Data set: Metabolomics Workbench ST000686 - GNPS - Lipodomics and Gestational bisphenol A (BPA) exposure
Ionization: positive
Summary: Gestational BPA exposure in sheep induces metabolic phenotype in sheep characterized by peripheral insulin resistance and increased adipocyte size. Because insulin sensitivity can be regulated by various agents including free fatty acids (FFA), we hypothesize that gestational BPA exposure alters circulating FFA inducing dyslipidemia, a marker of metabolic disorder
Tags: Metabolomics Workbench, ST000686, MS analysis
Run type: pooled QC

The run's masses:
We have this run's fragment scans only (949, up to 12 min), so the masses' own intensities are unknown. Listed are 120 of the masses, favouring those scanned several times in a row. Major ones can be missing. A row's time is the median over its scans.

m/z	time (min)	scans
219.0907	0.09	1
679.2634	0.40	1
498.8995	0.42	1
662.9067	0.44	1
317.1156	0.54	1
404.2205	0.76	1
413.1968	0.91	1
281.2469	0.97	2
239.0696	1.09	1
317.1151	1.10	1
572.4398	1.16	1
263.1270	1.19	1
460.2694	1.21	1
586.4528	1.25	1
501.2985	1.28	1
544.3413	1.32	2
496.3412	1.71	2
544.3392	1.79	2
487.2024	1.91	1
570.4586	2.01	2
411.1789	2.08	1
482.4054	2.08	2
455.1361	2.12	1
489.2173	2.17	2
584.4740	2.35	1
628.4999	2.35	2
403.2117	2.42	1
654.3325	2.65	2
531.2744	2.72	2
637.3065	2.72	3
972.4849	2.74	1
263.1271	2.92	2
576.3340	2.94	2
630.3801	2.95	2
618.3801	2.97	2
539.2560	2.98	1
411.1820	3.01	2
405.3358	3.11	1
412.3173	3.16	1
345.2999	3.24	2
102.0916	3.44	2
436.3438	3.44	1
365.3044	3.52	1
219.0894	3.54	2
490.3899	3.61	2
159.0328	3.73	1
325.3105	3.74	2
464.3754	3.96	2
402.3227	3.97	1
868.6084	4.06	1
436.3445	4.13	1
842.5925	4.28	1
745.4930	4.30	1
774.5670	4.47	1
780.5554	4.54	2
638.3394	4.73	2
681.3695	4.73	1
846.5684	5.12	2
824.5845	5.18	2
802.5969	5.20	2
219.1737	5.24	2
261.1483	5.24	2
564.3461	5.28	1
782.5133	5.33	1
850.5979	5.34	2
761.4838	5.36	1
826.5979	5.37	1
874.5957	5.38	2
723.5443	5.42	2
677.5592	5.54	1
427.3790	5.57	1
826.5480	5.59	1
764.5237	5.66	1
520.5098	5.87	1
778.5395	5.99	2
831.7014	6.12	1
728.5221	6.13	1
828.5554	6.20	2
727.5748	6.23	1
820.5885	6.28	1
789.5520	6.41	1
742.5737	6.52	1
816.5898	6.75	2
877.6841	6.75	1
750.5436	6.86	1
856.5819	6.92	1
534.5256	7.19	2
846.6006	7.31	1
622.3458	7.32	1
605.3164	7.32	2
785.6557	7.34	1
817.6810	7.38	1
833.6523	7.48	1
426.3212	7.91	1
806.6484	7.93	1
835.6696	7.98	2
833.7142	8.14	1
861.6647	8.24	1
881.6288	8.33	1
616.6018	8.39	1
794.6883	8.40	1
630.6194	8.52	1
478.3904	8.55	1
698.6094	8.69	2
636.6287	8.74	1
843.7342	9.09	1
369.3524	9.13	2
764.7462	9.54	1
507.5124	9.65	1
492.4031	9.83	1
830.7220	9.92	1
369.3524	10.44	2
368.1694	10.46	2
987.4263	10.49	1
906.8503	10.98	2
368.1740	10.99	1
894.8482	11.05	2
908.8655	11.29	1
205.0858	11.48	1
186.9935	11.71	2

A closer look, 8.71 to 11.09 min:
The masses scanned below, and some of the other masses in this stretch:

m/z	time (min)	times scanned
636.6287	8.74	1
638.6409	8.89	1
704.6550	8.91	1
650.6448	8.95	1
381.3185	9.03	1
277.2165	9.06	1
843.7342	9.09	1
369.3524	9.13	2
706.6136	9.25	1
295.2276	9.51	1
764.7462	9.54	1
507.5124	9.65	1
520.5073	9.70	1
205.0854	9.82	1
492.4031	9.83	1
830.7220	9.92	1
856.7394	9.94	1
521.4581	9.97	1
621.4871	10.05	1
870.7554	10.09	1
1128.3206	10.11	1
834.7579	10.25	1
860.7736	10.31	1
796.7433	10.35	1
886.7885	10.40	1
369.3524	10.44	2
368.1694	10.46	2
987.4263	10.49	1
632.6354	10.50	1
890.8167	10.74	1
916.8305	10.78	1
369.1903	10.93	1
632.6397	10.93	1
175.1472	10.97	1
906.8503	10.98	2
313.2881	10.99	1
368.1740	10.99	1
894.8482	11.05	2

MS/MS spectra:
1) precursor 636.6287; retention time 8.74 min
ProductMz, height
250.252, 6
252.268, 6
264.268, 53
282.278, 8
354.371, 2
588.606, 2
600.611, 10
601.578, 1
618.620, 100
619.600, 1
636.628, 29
Cer 18:1;O2/23:0, C41H81NO3, [M+H]+; ceramide by its class-specific fragments.
Peaks:
636.628 precursor
618.620 C41H80NO2+ (H2O lost)
600.611 C41H78NO+ (2 H2O lost)
282.278 C18H36NO+
264.268 C18H34N+
252.268 C17H34N+
250.252 C17H32N+

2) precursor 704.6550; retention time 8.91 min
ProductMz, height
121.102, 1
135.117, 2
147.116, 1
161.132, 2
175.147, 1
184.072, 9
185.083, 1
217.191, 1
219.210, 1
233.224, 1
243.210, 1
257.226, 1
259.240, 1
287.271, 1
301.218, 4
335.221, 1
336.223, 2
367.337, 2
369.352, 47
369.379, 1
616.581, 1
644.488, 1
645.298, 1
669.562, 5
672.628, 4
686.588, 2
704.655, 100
Likely the lipid Cer 43:0;O3 (C43H87NO4, [M+Na]+). This ion alone may not settle the call. (p = 0.79).
Peaks:
704.655 precursor
672.628 C42H83NNaO3+ (CH4O lost)
367.337 C27H43+
161.132 C12H17+

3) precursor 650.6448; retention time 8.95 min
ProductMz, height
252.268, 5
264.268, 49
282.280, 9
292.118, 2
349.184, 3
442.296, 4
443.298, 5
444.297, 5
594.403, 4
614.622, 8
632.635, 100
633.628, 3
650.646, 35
Cer 18:1;O2/24:0, C42H83NO3, [M+H]+; ceramide by its class-specific fragments.
Peaks:
650.646 precursor
632.635 C42H82NO2+ (H2O lost)
614.622 C42H80NO+ (2 H2O lost)
282.280 C18H36NO+
264.268 C18H34N+
252.268 C17H34N+

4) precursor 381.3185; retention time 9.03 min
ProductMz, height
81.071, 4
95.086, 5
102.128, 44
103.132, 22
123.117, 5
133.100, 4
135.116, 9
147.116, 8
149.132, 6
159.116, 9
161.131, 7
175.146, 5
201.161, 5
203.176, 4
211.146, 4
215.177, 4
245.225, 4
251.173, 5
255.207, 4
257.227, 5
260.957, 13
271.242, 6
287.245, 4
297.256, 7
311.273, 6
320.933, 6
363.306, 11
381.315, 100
Best ion formula, uncertain: C27H41O+. This scan alone may not settle the call.

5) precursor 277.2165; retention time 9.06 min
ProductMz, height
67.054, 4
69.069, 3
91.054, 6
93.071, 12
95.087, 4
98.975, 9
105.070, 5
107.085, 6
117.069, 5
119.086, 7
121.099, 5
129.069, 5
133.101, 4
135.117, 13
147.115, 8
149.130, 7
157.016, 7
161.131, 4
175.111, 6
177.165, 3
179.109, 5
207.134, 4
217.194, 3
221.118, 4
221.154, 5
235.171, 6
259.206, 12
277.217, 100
Composition C18H29O2+; not identified further. (p = 1.00).
Peaks:
277.217 precursor
259.206 C18H27O+ (H2O lost)
235.171 C15H23O2+ (C3H6 lost)
221.154 C14H21O2+ (C4H8 lost)
217.194 C16H25+ (C2H4O2 lost)
177.165 C13H21+ (C5H8O2 lost)
175.111 C12H15O+ (C6H14O lost)
161.131 C12H17+ (C6H12O2 lost)
147.115 C11H15+ (C7H14O2 lost)
135.117 C10H15+ (C8H14O2 lost)
133.101 C10H13+ (C8H16O2 lost)
129.069 C10H9+
119.086 C9H11+ (C9H18O2 lost)
117.069 C9H9+ (C9H20O2 lost)
107.085 C8H11+ (C10H18O2 lost)
105.070 C8H9+ (C10H20O2 lost)
93.071 C7H9+ (C11H20O2 lost)
91.054 C7H7+ (C11H22O2 lost)
69.069 C5H9+
67.054 C5H7+

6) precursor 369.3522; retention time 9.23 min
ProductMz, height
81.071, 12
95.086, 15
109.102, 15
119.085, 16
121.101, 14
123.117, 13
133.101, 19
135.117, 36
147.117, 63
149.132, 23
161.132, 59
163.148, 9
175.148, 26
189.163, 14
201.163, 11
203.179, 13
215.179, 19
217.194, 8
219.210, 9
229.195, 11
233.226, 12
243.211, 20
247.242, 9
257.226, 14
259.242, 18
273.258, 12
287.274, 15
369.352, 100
Composition C27H45+; not identified further. (p = 1.00). Likely class: Steroids and steroid derivatives.
Peaks:
369.352 precursor
287.274 C21H35+ (C6H10 lost)
273.258 C20H33+ (C7H12 lost)
259.242 C19H31+ (C8H14 lost)
257.226 C19H29+ (C8H16 lost)
247.242 C18H31+ (C9H14 lost)
243.211 C18H27+ (C9H18 lost)
233.226 C17H29+ (C10H16 lost)
229.195 C17H25+ (C10H20 lost)
219.210 C16H27+ (C11H18 lost)
217.194 C16H25+ (C11H20 lost)
215.179 C16H23+ (C11H22 lost)
203.179 C15H23+ (C12H22 lost)
201.163 C15H21+ (C12H24 lost)
189.163 C14H21+ (C13H24 lost)
175.148 C13H19+ (C14H26 lost)
163.148 C12H19+
161.132 C12H17+
149.132 C11H17+
147.117 C11H15+
135.117 C10H15+
133.101 C10H13+
123.117 C9H15+
121.101 C9H13+
119.085 C9H11+
109.102 C8H13+
95.086 C7H11+
81.071 C6H9+

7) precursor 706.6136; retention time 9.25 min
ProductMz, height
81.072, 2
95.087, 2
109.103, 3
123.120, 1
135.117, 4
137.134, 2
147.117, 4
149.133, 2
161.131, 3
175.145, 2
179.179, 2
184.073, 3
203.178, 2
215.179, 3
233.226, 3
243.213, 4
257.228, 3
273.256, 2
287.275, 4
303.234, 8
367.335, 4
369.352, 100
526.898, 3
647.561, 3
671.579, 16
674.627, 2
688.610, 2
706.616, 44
[M+NH4]+ of CE 20:4;O, C47H76O3. (p = 0.96).
Peaks:
706.616 precursor
671.579 C47H75O2+ (H2O + NH3 lost)
369.352 C27H45+
303.234 C20H31O2+
147.117 C11H15+

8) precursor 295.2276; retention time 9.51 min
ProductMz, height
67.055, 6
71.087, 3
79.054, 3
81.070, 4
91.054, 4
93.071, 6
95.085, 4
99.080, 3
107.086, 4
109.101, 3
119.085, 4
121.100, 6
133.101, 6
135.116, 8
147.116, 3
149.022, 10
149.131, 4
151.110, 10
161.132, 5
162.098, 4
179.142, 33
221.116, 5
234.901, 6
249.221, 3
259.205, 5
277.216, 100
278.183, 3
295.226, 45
C18H31O3+; most likely C18H30O3 as [M+H]+. No structure assigned. (p = 0.71).
Peaks:
295.226 precursor
277.216 C18H29O2+ (H2O lost)
259.205 C18H27O+ (2 H2O lost)
179.142 C12H19O+ (C6H12O2 lost)
161.132 C12H17+ (C6H14O3 lost)
135.116 C10H15+ (C8H16O3 lost)
133.101 C10H13+ (C8H18O3 lost)
121.100 C9H13+ (C9H18O3 lost)
119.085 C9H11+ (C9H20O3 lost)
95.085 C7H11+
93.071 C7H9+
91.054 C7H7+
81.070 C6H9+
67.055 C5H7+

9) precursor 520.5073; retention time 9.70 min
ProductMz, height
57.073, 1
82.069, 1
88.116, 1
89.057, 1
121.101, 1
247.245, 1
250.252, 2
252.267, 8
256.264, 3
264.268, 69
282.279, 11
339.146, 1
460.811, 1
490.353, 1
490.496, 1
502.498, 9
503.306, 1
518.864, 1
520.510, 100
Lipid: Cer 18:1;O2/16:0 (C34H67NO3, [M+H-H2O]+). Double-bond positions are not determined.
Peaks:
520.510 precursor
502.498 C34H64NO+ (H2O lost)
282.279 C18H36NO+
264.268 C18H34N+
256.264 C16H34NO+
252.267 C17H34N+

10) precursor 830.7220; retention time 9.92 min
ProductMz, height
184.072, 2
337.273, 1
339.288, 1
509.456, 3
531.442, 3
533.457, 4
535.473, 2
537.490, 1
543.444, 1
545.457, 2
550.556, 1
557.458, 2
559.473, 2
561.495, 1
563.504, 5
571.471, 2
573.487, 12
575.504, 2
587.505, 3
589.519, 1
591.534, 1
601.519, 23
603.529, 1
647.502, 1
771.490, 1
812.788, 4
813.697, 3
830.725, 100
Lipid: TG 49:4 (C52H92O6, [M+NH4]+).
Peaks:
830.725 precursor
813.697 C52H93O6+ (NH3 lost)
601.519 C39H69O4+
589.519 C38H69O4+
587.505 C38H67O4+
575.504 C37H67O4+
573.487 C37H65O4+
571.471 C37H63O4+
563.504 C36H67O4+
559.473 C36H63O4+
557.458 C36H61O4+
545.457 C35H61O4+
543.444 C35H59O4+
535.473 C34H63O4+
533.457 C34H61O4+
531.442 C34H59O4+
509.456 C32H61O4+
339.288 C21H39O3+

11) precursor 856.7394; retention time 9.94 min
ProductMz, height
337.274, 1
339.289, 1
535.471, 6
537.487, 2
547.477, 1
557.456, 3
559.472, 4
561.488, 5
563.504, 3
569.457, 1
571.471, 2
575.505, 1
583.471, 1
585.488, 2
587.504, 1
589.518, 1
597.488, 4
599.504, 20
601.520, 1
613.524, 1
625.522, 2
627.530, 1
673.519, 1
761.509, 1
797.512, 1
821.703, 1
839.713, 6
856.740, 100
Lipid: TG 51:5 (C54H94O6, [M+NH4]+). Only the total of carbons and double bonds is known.
Peaks:
856.740 precursor
839.713 C54H95O6+ (NH3 lost)
821.703 C54H93O5+ (H2O + NH3 lost)
627.530 C41H71O4+
625.522 C41H69O4+
601.520 C39H69O4+
599.504 C39H67O4+
597.488 C39H65O4+
589.518 C38H69O4+
585.488 C38H65O4+
583.471 C38H63O4+
575.505 C37H67O4+
571.471 C37H63O4+
569.457 C37H61O4+
563.504 C36H67O4+
561.488 C36H65O4+
559.472 C36H63O4+
557.456 C36H61O4+
537.487 C34H65O4+
535.471 C34H63O4+
339.289 C21H39O3+

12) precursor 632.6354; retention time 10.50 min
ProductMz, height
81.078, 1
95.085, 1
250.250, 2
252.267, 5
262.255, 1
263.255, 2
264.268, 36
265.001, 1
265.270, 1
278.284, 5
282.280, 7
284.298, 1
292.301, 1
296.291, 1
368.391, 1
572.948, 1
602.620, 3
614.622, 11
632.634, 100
Lipid: Cer 18:1;O2/24:0 (C42H83NO3, [M+H-H2O]+).
Peaks:
632.634 precursor
614.622 C42H80NO+ (H2O lost)
602.620 C41H80NO+ (CH2O lost)
282.280 C18H36NO+
278.284 C19H36N+
264.268 C18H34N+
252.267 C17H34N+

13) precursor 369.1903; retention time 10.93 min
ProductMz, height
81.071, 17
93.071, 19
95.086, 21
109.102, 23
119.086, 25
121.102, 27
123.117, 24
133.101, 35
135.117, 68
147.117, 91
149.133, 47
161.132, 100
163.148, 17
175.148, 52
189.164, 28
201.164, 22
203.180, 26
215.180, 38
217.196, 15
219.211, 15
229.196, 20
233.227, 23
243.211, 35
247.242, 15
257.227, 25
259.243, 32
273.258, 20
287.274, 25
Small ions: 163.148 C12H19+, 149.133 C11H17+, 135.117 C10H15+, 133.101 C10H13+, 123.117 C9H15+, 121.102 C9H13+, 119.086 C9H11+, 109.102 C8H13+, 95.086 C7H11+, 93.071 C7H9+, 81.071 C6H9+. Tentative formulas, best first: C19H29O7+ 0.40. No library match.

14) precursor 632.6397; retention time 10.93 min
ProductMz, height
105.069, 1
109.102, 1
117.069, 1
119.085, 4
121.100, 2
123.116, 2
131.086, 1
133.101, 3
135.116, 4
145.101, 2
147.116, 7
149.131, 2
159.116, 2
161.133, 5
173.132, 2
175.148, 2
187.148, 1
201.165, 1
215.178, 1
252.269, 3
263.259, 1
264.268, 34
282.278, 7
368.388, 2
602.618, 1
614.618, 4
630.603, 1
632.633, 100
Likely the lipid Cer 42:1;O2 (C42H83NO3, [M+H-H2O]+). (p = 0.75).
Peaks:
632.633 precursor
614.618 C42H80NO+ (H2O lost)
368.388 C24H50NO+
282.278 C18H36NO+
264.268 C18H34N+
252.269 C17H34N+
175.148 C13H19+
173.132 C13H17+
161.133 C12H17+
159.116 C12H15+
149.131 C11H17+
147.116 C11H15+
145.101 C11H13+
135.116 C10H15+
133.101 C10H13+
123.116 C9H15+
121.100 C9H13+
119.085 C9H11+

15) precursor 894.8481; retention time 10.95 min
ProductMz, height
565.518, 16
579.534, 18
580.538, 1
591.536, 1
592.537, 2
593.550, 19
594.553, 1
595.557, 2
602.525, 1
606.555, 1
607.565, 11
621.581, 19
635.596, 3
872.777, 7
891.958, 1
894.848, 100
Best ion formula, uncertain: C56H110NO6+.

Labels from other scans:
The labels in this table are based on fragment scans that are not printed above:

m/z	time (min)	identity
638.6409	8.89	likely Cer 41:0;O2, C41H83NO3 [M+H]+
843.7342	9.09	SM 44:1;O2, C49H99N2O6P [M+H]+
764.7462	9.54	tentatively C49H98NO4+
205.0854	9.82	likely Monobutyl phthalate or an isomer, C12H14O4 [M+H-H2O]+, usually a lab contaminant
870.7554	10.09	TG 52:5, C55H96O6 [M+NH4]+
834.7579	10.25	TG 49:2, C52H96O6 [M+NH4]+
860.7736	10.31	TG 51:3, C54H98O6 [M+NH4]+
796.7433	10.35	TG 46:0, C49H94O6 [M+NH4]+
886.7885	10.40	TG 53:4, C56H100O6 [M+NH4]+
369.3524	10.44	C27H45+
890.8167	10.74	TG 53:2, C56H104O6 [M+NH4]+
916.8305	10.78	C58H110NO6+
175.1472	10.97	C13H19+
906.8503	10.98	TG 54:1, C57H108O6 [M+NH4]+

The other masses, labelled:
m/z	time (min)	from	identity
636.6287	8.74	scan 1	Cer 18:1;O2/23:0, C41H81NO3 [M+H]+
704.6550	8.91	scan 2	likely Cer 43:0;O3, C43H87NO4 [M+Na]+
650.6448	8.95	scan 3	Cer 18:1;O2/24:0, C42H83NO3 [M+H]+
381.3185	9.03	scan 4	tentatively C27H41O+
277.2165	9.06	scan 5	C18H29O2+
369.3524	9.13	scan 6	C27H45+
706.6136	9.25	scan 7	CE 20:4;O, C47H76O3 [M+NH4]+
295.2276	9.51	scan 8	probably C18H30O3 [M+H]+
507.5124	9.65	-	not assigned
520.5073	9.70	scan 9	Cer 18:1;O2/16:0, C34H67NO3 [M+H-H2O]+
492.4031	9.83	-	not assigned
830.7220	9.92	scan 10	TG 49:4, C52H92O6 [M+NH4]+
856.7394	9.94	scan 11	TG 51:5, C54H94O6 [M+NH4]+
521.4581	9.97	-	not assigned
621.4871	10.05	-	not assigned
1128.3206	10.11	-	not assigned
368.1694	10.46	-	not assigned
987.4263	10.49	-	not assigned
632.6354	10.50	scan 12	Cer 18:1;O2/24:0, C42H83NO3 [M+H-H2O]+
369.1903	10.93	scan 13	not assigned
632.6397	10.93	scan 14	likely Cer 42:1;O2, C42H83NO3 [M+H-H2O]+
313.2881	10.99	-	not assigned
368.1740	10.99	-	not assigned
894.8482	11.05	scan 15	perhaps an isotope peak of C56H110NO6+